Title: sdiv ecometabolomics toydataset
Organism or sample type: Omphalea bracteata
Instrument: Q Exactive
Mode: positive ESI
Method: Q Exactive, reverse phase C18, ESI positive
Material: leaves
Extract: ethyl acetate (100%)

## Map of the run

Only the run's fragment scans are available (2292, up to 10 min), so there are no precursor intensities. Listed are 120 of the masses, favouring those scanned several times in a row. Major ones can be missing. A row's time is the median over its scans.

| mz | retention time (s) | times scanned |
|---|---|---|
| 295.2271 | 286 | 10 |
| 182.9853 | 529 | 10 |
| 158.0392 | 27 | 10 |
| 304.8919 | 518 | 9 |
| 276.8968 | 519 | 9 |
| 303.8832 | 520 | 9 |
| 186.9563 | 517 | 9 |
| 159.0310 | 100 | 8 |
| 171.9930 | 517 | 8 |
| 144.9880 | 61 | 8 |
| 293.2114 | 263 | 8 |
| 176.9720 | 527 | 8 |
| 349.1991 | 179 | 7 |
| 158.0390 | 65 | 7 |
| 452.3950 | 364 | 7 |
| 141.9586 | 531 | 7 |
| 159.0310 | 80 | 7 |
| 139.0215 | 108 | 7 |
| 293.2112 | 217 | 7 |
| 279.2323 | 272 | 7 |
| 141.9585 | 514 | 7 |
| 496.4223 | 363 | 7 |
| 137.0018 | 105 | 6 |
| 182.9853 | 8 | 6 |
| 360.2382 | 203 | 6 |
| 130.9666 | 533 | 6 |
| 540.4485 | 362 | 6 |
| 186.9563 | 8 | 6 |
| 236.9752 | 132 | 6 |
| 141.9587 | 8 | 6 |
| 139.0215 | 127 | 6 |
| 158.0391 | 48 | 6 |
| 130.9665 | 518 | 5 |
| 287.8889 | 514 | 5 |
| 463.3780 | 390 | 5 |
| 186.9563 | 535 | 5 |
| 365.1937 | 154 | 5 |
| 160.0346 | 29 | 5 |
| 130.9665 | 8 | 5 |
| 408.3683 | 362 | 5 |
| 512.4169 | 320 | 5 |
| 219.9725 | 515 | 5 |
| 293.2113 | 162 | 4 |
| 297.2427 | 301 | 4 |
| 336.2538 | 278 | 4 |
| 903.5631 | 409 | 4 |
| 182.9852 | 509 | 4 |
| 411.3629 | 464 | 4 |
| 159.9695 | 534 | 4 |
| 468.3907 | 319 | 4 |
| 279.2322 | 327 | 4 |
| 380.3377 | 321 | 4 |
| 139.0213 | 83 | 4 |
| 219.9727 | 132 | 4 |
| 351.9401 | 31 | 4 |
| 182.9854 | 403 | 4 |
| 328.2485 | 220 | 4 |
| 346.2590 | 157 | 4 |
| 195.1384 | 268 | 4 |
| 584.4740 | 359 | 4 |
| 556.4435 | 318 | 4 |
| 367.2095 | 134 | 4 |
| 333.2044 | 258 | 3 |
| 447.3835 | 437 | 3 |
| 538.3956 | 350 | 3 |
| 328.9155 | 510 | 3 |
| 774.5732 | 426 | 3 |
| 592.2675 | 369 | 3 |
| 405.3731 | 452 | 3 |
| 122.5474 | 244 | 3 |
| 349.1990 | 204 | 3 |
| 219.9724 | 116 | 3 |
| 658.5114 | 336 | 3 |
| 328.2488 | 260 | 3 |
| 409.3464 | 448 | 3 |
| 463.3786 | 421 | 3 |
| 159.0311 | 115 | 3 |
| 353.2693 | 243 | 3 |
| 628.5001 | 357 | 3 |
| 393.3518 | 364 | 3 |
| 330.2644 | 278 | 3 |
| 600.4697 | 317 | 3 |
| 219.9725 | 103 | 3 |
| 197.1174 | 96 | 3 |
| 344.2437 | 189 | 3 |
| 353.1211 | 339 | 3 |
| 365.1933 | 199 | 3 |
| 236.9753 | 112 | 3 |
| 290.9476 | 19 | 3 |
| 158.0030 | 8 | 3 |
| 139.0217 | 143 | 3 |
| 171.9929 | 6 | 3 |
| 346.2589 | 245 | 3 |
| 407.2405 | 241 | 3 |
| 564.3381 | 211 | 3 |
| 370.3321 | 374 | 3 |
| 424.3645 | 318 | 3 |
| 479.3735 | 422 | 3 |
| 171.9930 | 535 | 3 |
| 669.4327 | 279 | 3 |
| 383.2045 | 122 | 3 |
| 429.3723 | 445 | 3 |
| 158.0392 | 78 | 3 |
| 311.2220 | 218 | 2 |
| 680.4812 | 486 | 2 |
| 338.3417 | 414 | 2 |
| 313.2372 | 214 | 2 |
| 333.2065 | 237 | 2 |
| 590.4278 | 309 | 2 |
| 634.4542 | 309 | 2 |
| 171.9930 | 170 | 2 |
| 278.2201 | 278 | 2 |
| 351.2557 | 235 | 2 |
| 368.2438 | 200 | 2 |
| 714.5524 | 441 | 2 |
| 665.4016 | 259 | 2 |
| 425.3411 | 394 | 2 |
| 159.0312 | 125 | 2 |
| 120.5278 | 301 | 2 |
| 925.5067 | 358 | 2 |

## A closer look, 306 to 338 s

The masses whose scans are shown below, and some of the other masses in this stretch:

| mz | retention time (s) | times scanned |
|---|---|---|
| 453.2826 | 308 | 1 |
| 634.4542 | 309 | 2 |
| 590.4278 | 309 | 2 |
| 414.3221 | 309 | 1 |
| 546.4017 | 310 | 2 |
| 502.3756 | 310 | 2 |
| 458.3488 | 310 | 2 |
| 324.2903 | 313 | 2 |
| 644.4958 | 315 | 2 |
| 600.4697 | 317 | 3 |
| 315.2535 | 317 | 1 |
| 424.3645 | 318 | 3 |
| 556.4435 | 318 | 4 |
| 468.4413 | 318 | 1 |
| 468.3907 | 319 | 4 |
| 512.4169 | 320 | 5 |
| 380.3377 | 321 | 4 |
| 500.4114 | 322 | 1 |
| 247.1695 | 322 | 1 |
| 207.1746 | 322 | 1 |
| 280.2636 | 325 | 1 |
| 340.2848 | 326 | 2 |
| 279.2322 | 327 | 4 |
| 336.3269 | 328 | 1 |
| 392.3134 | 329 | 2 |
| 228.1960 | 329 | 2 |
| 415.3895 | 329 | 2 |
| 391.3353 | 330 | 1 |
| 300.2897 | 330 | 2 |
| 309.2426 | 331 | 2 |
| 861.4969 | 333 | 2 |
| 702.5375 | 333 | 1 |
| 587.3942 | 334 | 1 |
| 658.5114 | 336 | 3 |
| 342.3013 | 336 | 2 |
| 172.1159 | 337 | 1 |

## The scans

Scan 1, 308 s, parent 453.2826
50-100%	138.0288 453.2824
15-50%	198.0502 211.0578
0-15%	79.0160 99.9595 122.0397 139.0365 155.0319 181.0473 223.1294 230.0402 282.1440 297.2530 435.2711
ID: Likely formula C23H42O7 ([M+Na]+, ion C23H42NaO7+). Estimated probability 0.92.
Peak formulas, by exact mass:
- 79.0160 = C3H4NaO+
- 139.0365 = C5H8NaO3+
- 155.0319 = C5H8NaO4+
- 181.0473 = C7H10NaO4+
- 211.0578 = C8H12NaO5+
- 453.2824 = C23H42NaO7+ (precursor)

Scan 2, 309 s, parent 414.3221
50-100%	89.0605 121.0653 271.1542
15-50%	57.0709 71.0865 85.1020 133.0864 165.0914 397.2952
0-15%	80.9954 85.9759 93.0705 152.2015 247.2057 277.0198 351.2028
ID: Composition C23H44NO5+; not identified further. Estimated probability 1.00.
Peak formulas, by exact mass:
- 57.0709 = C4H9+
- 71.0865 = C5H11+
- 85.1020 = C6H13+
- 93.0705 = C7H9+
- 121.0653 = C8H9O+
- 165.0914 = C10H13O2+
- 271.1542 = C14H23O5+
- 397.2952 = C23H41O5+ loss of NH3

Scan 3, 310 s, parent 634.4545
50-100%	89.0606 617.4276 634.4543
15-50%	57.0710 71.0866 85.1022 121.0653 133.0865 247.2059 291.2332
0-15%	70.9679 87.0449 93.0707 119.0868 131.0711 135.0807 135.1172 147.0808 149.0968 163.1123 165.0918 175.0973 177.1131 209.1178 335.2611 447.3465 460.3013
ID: [M+NH4]+, C33H60O10, CCCCCCCCCc1ccc(OCCOCCOCCOCCOCCOCCOCCOCCOCCO)cc1, Nonoxynol-9 [level 2] No standard was run, so an isomer is possible.
Peak formulas, by exact mass:
- 57.0710 = C4H9+ (*CCCC)
- 71.0866 = C5H11+ (*CCCCC)
- 85.1022 = C6H13+ (*CCCCCC)
- 87.0449 = C4H7O2+
- 89.0606 = C4H9O2+ (*CCOCCO)
- 93.0707 = C7H9+
- 119.0868 = C9H11+
- 121.0653 = C8H9O+
- 131.0711 = C6H11O3+
- 133.0865 = C6H13O3+ (*CCOCCOCCO)
- 135.0807 = C9H11O+
- 147.0808 = C10H11O+
- 149.0968 = C10H13O+
- 163.1123 = C11H15O+
- 165.0918 = C10H13O2+
- 175.0973 = C8H15O4+
- 177.1131 = C8H17O4+ (*CCOCCOCCOCCO)
- 209.1178 = C12H17O3+
- 247.2059 = C17H27O+ (*CCOc1ccc(CCCCCCCCC)cc1)
- 291.2332 = C19H31O2+ (*CCOCCOc1ccc(CCCCCCCCC)cc1)
- 335.2611 = C21H35O3+ (*CCOCCOCCOc1ccc(CCCCCCCCC)cc1)
- 617.4276 = C33H61O10+ loss of NH3
- 634.4543 = C33H64NO10+ (precursor)

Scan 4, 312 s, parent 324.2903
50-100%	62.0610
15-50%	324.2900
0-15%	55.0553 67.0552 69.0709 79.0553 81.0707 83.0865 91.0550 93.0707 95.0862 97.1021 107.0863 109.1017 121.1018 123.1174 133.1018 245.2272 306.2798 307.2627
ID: [M+H]+ of NAE 18:2, C20H37NO2. Estimated probability 0.99.
Peak formulas, by exact mass:
- 62.0610 = C2H8NO+
- 67.0552 = C5H7+
- 69.0709 = C5H9+
- 81.0707 = C6H9+
- 95.0862 = C7H11+
- 109.1017 = C8H13+
- 324.2900 = C20H38NO2+ (precursor)

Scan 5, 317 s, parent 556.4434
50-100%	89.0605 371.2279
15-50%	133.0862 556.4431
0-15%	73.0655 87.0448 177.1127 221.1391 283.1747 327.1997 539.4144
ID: Likely formula C28H58O9 ([M+NH4]+, ion C28H62NO9+). Estimated probability 0.98.
Peak formulas, by exact mass:
- 89.0605 = C4H9O2+
- 133.0862 = C6H13O3+
- 177.1127 = C8H17O4+
- 371.2279 = C16H35O9+
- 556.4431 = C28H62NO9+ (precursor)
Structure candidates for C28H58O9 [M+NH4]+, most likely first:
- Octaethylene glycol monododecyl ether, CCCCCCCCCCCCOCCOCCOCCOCCOCCOCCOCCOCCO: 54%
- something else: 46%

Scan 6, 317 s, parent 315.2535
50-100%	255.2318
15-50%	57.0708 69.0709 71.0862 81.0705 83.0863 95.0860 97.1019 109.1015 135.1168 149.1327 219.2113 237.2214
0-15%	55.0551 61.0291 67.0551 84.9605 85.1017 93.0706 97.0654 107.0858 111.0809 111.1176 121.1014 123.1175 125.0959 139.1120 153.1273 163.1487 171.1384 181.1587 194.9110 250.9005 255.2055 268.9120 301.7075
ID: Likely formula C18H34O4 ([M+H]+, ion C18H35O4+). Estimated probability 0.91.
Peak formulas, by exact mass:
- 55.0551 = C4H7+
- 57.0708 = C4H9+
- 67.0551 = C5H7+
- 69.0709 = C5H9+
- 71.0862 = C5H11+
- 81.0705 = C6H9+
- 83.0863 = C6H11+
- 93.0706 = C7H9+
- 95.0860 = C7H11+
- 97.0654 = C6H9O+
- 97.1019 = C7H13+
- 107.0858 = C8H11+
- 109.1015 = C8H13+
- 111.0809 = C7H11O+
- 121.1014 = C9H13+
- 135.1168 = C10H15+
- 149.1327 = C11H17+
- 163.1487 = C12H19+
- 171.1384 = C10H19O2+
- 181.1587 = C12H21O+
- 219.2113 = C16H27+
- 237.2214 = C16H29O+ loss of C2H6O3
- 255.2318 = C16H31O2+ loss of C2H4O2

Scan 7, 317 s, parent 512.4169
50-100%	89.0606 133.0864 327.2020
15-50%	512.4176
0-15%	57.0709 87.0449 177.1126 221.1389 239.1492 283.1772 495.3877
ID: Likely formula C26H54O8 ([M+NH4]+, ion C26H58NO8+). Estimated probability 0.96.
Peak formulas, by exact mass:
- 89.0606 = C4H9O2+
- 133.0864 = C6H13O3+
- 177.1126 = C8H17O4+
- 327.2020 = C14H31O8+
- 512.4176 = C26H58NO8+ (precursor)

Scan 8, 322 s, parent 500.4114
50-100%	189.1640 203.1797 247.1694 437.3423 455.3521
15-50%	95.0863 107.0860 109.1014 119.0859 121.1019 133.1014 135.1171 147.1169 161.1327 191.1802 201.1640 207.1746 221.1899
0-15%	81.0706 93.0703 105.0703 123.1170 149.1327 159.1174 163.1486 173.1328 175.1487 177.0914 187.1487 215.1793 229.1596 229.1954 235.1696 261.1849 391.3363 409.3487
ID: Composition C32H54NO3+; not identified further. Estimated probability 0.99.
Peak formulas, by exact mass:
- 81.0706 = C6H9+
- 93.0703 = C7H9+
- 95.0863 = C7H11+
- 105.0703 = C8H9+
- 107.0860 = C8H11+
- 109.1014 = C8H13+
- 119.0859 = C9H11+
- 121.1019 = C9H13+
- 123.1170 = C9H15+
- 133.1014 = C10H13+
- 135.1171 = C10H15+
- 147.1169 = C11H15+
- 149.1327 = C11H17+
- 159.1174 = C12H15+
- 161.1327 = C12H17+
- 163.1486 = C12H19+
- 173.1328 = C13H17+
- 175.1487 = C13H19+
- 177.0914 = C11H13O2+
- 187.1487 = C14H19+
- 189.1640 = C14H21+
- 191.1802 = C14H23+
- 201.1640 = C15H21+
- 203.1797 = C15H23+
- 207.1746 = C14H23O+
- 215.1793 = C16H23+
- 221.1899 = C15H25O+
- 229.1596 = C16H21O+
- 229.1954 = C17H25+
- 235.1696 = C15H23O2+
- 247.1694 = C16H23O2+
- 261.1849 = C17H25O2+
- 391.3363 = C29H43+
- 409.3487 = C29H45O+ loss of C3H9NO2
- 437.3423 = C30H45O2+
- 455.3521 = C30H47O3+ loss of C2H7N

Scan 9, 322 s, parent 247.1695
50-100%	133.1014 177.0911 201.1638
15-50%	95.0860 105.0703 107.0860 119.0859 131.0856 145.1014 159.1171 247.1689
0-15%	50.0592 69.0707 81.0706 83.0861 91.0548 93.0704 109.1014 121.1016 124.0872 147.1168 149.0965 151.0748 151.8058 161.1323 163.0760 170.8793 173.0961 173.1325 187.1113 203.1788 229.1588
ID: Composition C16H23O2+; not identified further. Estimated probability 1.00.
Peak formulas, by exact mass:
- 83.0861 = C6H11+
- 93.0704 = C7H9+
- 95.0860 = C7H11+
- 105.0703 = C8H9+
- 107.0860 = C8H11+
- 119.0859 = C9H11+
- 121.1016 = C9H13+
- 131.0856 = C10H11+
- 133.1014 = C10H13+
- 145.1014 = C11H13+
- 147.1168 = C11H15+
- 159.1171 = C12H15+ loss of C4H8O2
- 161.1323 = C12H17+ loss of C4H6O2
- 163.0760 = C10H11O2+ loss of C6H12
- 173.1325 = C13H17+ loss of C3H6O2
- 177.0911 = C11H13O2+ loss of C5H10
- 201.1638 = C15H21+ loss of CH2O2
- 229.1588 = C16H21O+ loss of H2O
- 247.1689 = C16H23O2+ (precursor)

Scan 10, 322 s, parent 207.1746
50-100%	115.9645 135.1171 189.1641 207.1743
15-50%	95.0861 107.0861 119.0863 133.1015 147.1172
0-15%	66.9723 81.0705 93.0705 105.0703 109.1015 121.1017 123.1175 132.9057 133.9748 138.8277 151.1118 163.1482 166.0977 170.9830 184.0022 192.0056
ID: Composition C14H23O+; not identified further. Estimated probability 1.00.
Peak formulas, by exact mass:
- 81.0705 = C6H9+
- 93.0705 = C7H9+
- 95.0861 = C7H11+
- 105.0703 = C8H9+
- 107.0861 = C8H11+
- 119.0863 = C9H11+ loss of C5H12O
- 121.1017 = C9H13+ loss of C5H10O
- 123.1175 = C9H15+ loss of C5H8O
- 133.1015 = C10H13+ loss of C4H10O
- 135.1171 = C10H15+ loss of C4H8O
- 147.1172 = C11H15+ loss of C3H8O
- 151.1118 = C10H15O+ loss of C4H8
- 163.1482 = C12H19+ loss of C2H4O
- 189.1641 = C14H21+ loss of H2O
- 207.1743 = C14H23O+ (precursor)

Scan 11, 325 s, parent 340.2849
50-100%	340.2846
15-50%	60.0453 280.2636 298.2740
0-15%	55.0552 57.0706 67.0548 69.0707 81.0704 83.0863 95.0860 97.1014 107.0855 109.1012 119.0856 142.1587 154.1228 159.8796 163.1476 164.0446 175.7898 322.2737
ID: Composition C20H38NO3+; not identified further. Estimated probability 1.00.
Peak formulas, by exact mass:
- 55.0552 = C4H7+
- 57.0706 = C4H9+
- 60.0453 = C2H6NO+
- 67.0548 = C5H7+
- 69.0707 = C5H9+
- 81.0704 = C6H9+
- 83.0863 = C6H11+
- 95.0860 = C7H11+
- 97.1014 = C7H13+
- 109.1012 = C8H13+
- 119.0856 = C9H11+
- 142.1587 = C9H20N+
- 154.1228 = C9H16NO+
- 280.2636 = C18H34NO+ loss of C2H4O2
- 298.2740 = C18H36NO2+ loss of C2H2O
- 340.2846 = C20H38NO3+ (precursor)

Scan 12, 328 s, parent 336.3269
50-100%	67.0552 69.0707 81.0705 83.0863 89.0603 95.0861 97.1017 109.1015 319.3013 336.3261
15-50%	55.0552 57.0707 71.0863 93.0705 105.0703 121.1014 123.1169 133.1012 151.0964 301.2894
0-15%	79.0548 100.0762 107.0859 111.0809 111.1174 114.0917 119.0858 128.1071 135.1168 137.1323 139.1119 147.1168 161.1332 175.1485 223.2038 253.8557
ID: Composition C22H42NO+; not identified further. Estimated probability 0.99.
Peak formulas, by exact mass:
- 55.0552 = C4H7+
- 57.0707 = C4H9+
- 67.0552 = C5H7+
- 69.0707 = C5H9+
- 71.0863 = C5H11+
- 79.0548 = C6H7+
- 81.0705 = C6H9+
- 83.0863 = C6H11+
- 93.0705 = C7H9+
- 95.0861 = C7H11+
- 97.1017 = C7H13+
- 100.0762 = C5H10NO+
- 105.0703 = C8H9+
- 107.0859 = C8H11+
- 109.1015 = C8H13+
- 111.0809 = C7H11O+
- 111.1174 = C8H15+
- 114.0917 = C6H12NO+
- 119.0858 = C9H11+
- 121.1014 = C9H13+
- 123.1169 = C9H15+
- 128.1071 = C7H14NO+
- 133.1012 = C10H13+
- 135.1168 = C10H15+
- 137.1323 = C10H17+
- 139.1119 = C9H15O+
- 147.1168 = C11H15+
- 161.1332 = C12H17+
- 175.1485 = C13H19+
- 301.2894 = C22H37+ loss of H2O + NH3
- 319.3013 = C22H39O+ loss of NH3
- 336.3261 = C22H42NO+ (precursor)

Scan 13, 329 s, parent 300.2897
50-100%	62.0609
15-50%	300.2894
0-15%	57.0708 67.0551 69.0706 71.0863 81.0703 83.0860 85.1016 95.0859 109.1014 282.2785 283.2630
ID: Level 2: Palmitoylethanolamide | C18H37NO2 | [M+H]+ | CCCCCCCCCCCCCCCC(=O)NCCO The spectrum does not place double bonds or branches.
Peak formulas, by exact mass:
- 57.0708 = C4H9+
- 62.0609 = C2H8NO+
- 67.0551 = C5H7+
- 69.0706 = C5H9+
- 71.0863 = C5H11+
- 81.0703 = C6H9+
- 83.0860 = C6H11+
- 85.1016 = C6H13+
- 95.0859 = C7H11+
- 109.1014 = C8H13+
- 283.2630 = C18H35O2+ loss of NH3
- 300.2894 = C18H38NO2+ (precursor)

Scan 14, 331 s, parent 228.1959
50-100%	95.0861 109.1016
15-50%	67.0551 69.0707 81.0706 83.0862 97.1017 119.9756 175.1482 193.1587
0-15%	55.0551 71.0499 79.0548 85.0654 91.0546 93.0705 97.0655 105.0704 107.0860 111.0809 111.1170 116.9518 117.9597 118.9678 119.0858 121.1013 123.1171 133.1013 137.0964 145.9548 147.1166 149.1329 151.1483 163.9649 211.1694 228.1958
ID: Composition C13H26NO2+; not identified further. Estimated probability 1.00.
Peak formulas, by exact mass:
- 55.0551 = C4H7+
- 67.0551 = C5H7+
- 69.0707 = C5H9+
- 79.0548 = C6H7+
- 81.0706 = C6H9+
- 83.0862 = C6H11+
- 85.0654 = C5H9O+
- 91.0546 = C7H7+
- 93.0705 = C7H9+
- 95.0861 = C7H11+
- 97.0655 = C6H9O+
- 97.1017 = C7H13+
- 105.0704 = C8H9+
- 107.0860 = C8H11+
- 109.1016 = C8H13+
- 111.0809 = C7H11O+
- 119.0858 = C9H11+
- 121.1013 = C9H13+
- 123.1171 = C9H15+
- 133.1013 = C10H13+
- 147.1166 = C11H15+
- 149.1329 = C11H17+
- 151.1483 = C11H19+ loss of C2H7NO2
- 175.1482 = C13H19+ loss of 2 H2O + NH3
- 193.1587 = C13H21O+ loss of H2O + NH3
- 211.1694 = C13H23O2+ loss of NH3
- 228.1958 = C13H26NO2+ (precursor)

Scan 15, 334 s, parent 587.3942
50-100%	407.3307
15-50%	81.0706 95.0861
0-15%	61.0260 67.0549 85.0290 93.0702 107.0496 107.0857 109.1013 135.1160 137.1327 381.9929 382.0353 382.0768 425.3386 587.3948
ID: Ion formula probably C35H55O7+. Estimated probability 0.90.
Peak formulas, by exact mass:
- 81.0706 = C6H9+
- 95.0861 = C7H11+
- 137.1327 = C10H17+
- 407.3307 = C29H43O+
- 587.3948 = C35H55O7+ (precursor)

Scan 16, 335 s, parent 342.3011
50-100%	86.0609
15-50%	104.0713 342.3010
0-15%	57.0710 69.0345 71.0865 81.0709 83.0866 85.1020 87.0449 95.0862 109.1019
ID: Level 2: GABA-C16:0 | C20H39NO3 | [M+H]+ | CCCCCCCCCCCCCCCC(=O)NCCCC(=O)O The isomer N-Stearoylglycine fits about as well.
Peak formulas, by exact mass:
- 57.0710 = C4H9+
- 69.0345 = C4H5O+
- 71.0865 = C5H11+
- 81.0709 = C6H9+
- 83.0866 = C6H11+
- 85.1020 = C6H13+
- 86.0609 = C4H8NO+
- 87.0449 = C4H7O2+
- 95.0862 = C7H11+
- 104.0713 = C4H10NO2+
- 109.1019 = C8H13+
- 342.3010 = C20H40NO3+ (precursor)

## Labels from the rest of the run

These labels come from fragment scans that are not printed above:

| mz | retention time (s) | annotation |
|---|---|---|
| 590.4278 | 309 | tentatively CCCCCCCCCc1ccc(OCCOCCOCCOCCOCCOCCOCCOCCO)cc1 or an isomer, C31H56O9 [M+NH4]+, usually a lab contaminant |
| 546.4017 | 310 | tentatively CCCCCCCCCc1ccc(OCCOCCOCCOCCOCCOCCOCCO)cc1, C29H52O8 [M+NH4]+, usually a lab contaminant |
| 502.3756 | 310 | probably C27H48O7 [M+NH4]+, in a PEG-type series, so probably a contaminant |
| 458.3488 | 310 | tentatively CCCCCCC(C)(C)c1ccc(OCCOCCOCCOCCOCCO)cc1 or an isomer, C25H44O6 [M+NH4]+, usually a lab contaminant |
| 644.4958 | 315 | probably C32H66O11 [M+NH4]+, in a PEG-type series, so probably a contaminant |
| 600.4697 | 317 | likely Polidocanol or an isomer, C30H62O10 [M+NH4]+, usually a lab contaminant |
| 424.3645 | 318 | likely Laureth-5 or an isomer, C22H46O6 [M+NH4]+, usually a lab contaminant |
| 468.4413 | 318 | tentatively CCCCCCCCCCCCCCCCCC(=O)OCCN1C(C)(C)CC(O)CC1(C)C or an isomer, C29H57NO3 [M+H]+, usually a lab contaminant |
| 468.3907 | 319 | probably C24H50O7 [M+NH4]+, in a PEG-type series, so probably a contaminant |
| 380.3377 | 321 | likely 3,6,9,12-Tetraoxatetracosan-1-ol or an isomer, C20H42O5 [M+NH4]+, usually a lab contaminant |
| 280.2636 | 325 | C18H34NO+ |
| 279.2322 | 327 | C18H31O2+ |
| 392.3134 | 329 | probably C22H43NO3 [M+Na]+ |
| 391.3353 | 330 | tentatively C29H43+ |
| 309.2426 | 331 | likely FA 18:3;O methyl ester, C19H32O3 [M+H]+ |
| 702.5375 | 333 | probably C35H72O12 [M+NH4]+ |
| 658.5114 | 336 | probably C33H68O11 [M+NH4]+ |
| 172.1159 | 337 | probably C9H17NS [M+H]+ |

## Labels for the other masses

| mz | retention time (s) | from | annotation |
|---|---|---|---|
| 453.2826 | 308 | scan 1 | probably C23H42O7 [M+Na]+ |
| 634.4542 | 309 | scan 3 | putatively Nonoxynol-9, C33H60O10 [M+NH4]+, usually a lab contaminant |
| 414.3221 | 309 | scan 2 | C23H44NO5+, in a PEG-type series, so probably a contaminant |
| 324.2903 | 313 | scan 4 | NAE 18:2, C20H37NO2 [M+H]+ |
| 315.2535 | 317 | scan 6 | probably C18H34O4 [M+H]+ |
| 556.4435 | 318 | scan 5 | probably C28H58O9 [M+NH4]+, in a PEG-type series, so probably a contaminant |
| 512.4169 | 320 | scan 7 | probably C26H54O8 [M+NH4]+, in a PEG-type series, so probably a contaminant |
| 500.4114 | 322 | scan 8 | C32H54NO3+ |
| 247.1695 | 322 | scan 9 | C16H23O2+ |
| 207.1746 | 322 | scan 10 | C14H23O+ |
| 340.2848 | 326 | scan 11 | C20H38NO3+ |
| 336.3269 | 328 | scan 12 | C22H42NO+ |
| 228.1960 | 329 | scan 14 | C13H26NO2+ |
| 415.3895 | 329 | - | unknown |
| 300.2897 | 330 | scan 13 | putatively Palmitoylethanolamide or an isomer, C18H37NO2 [M+H]+ |
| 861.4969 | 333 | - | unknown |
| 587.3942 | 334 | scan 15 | tentatively C35H55O7+ |
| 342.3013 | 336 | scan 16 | putatively GABA-C16:0 or an isomer, C20H39NO3 [M+H]+ |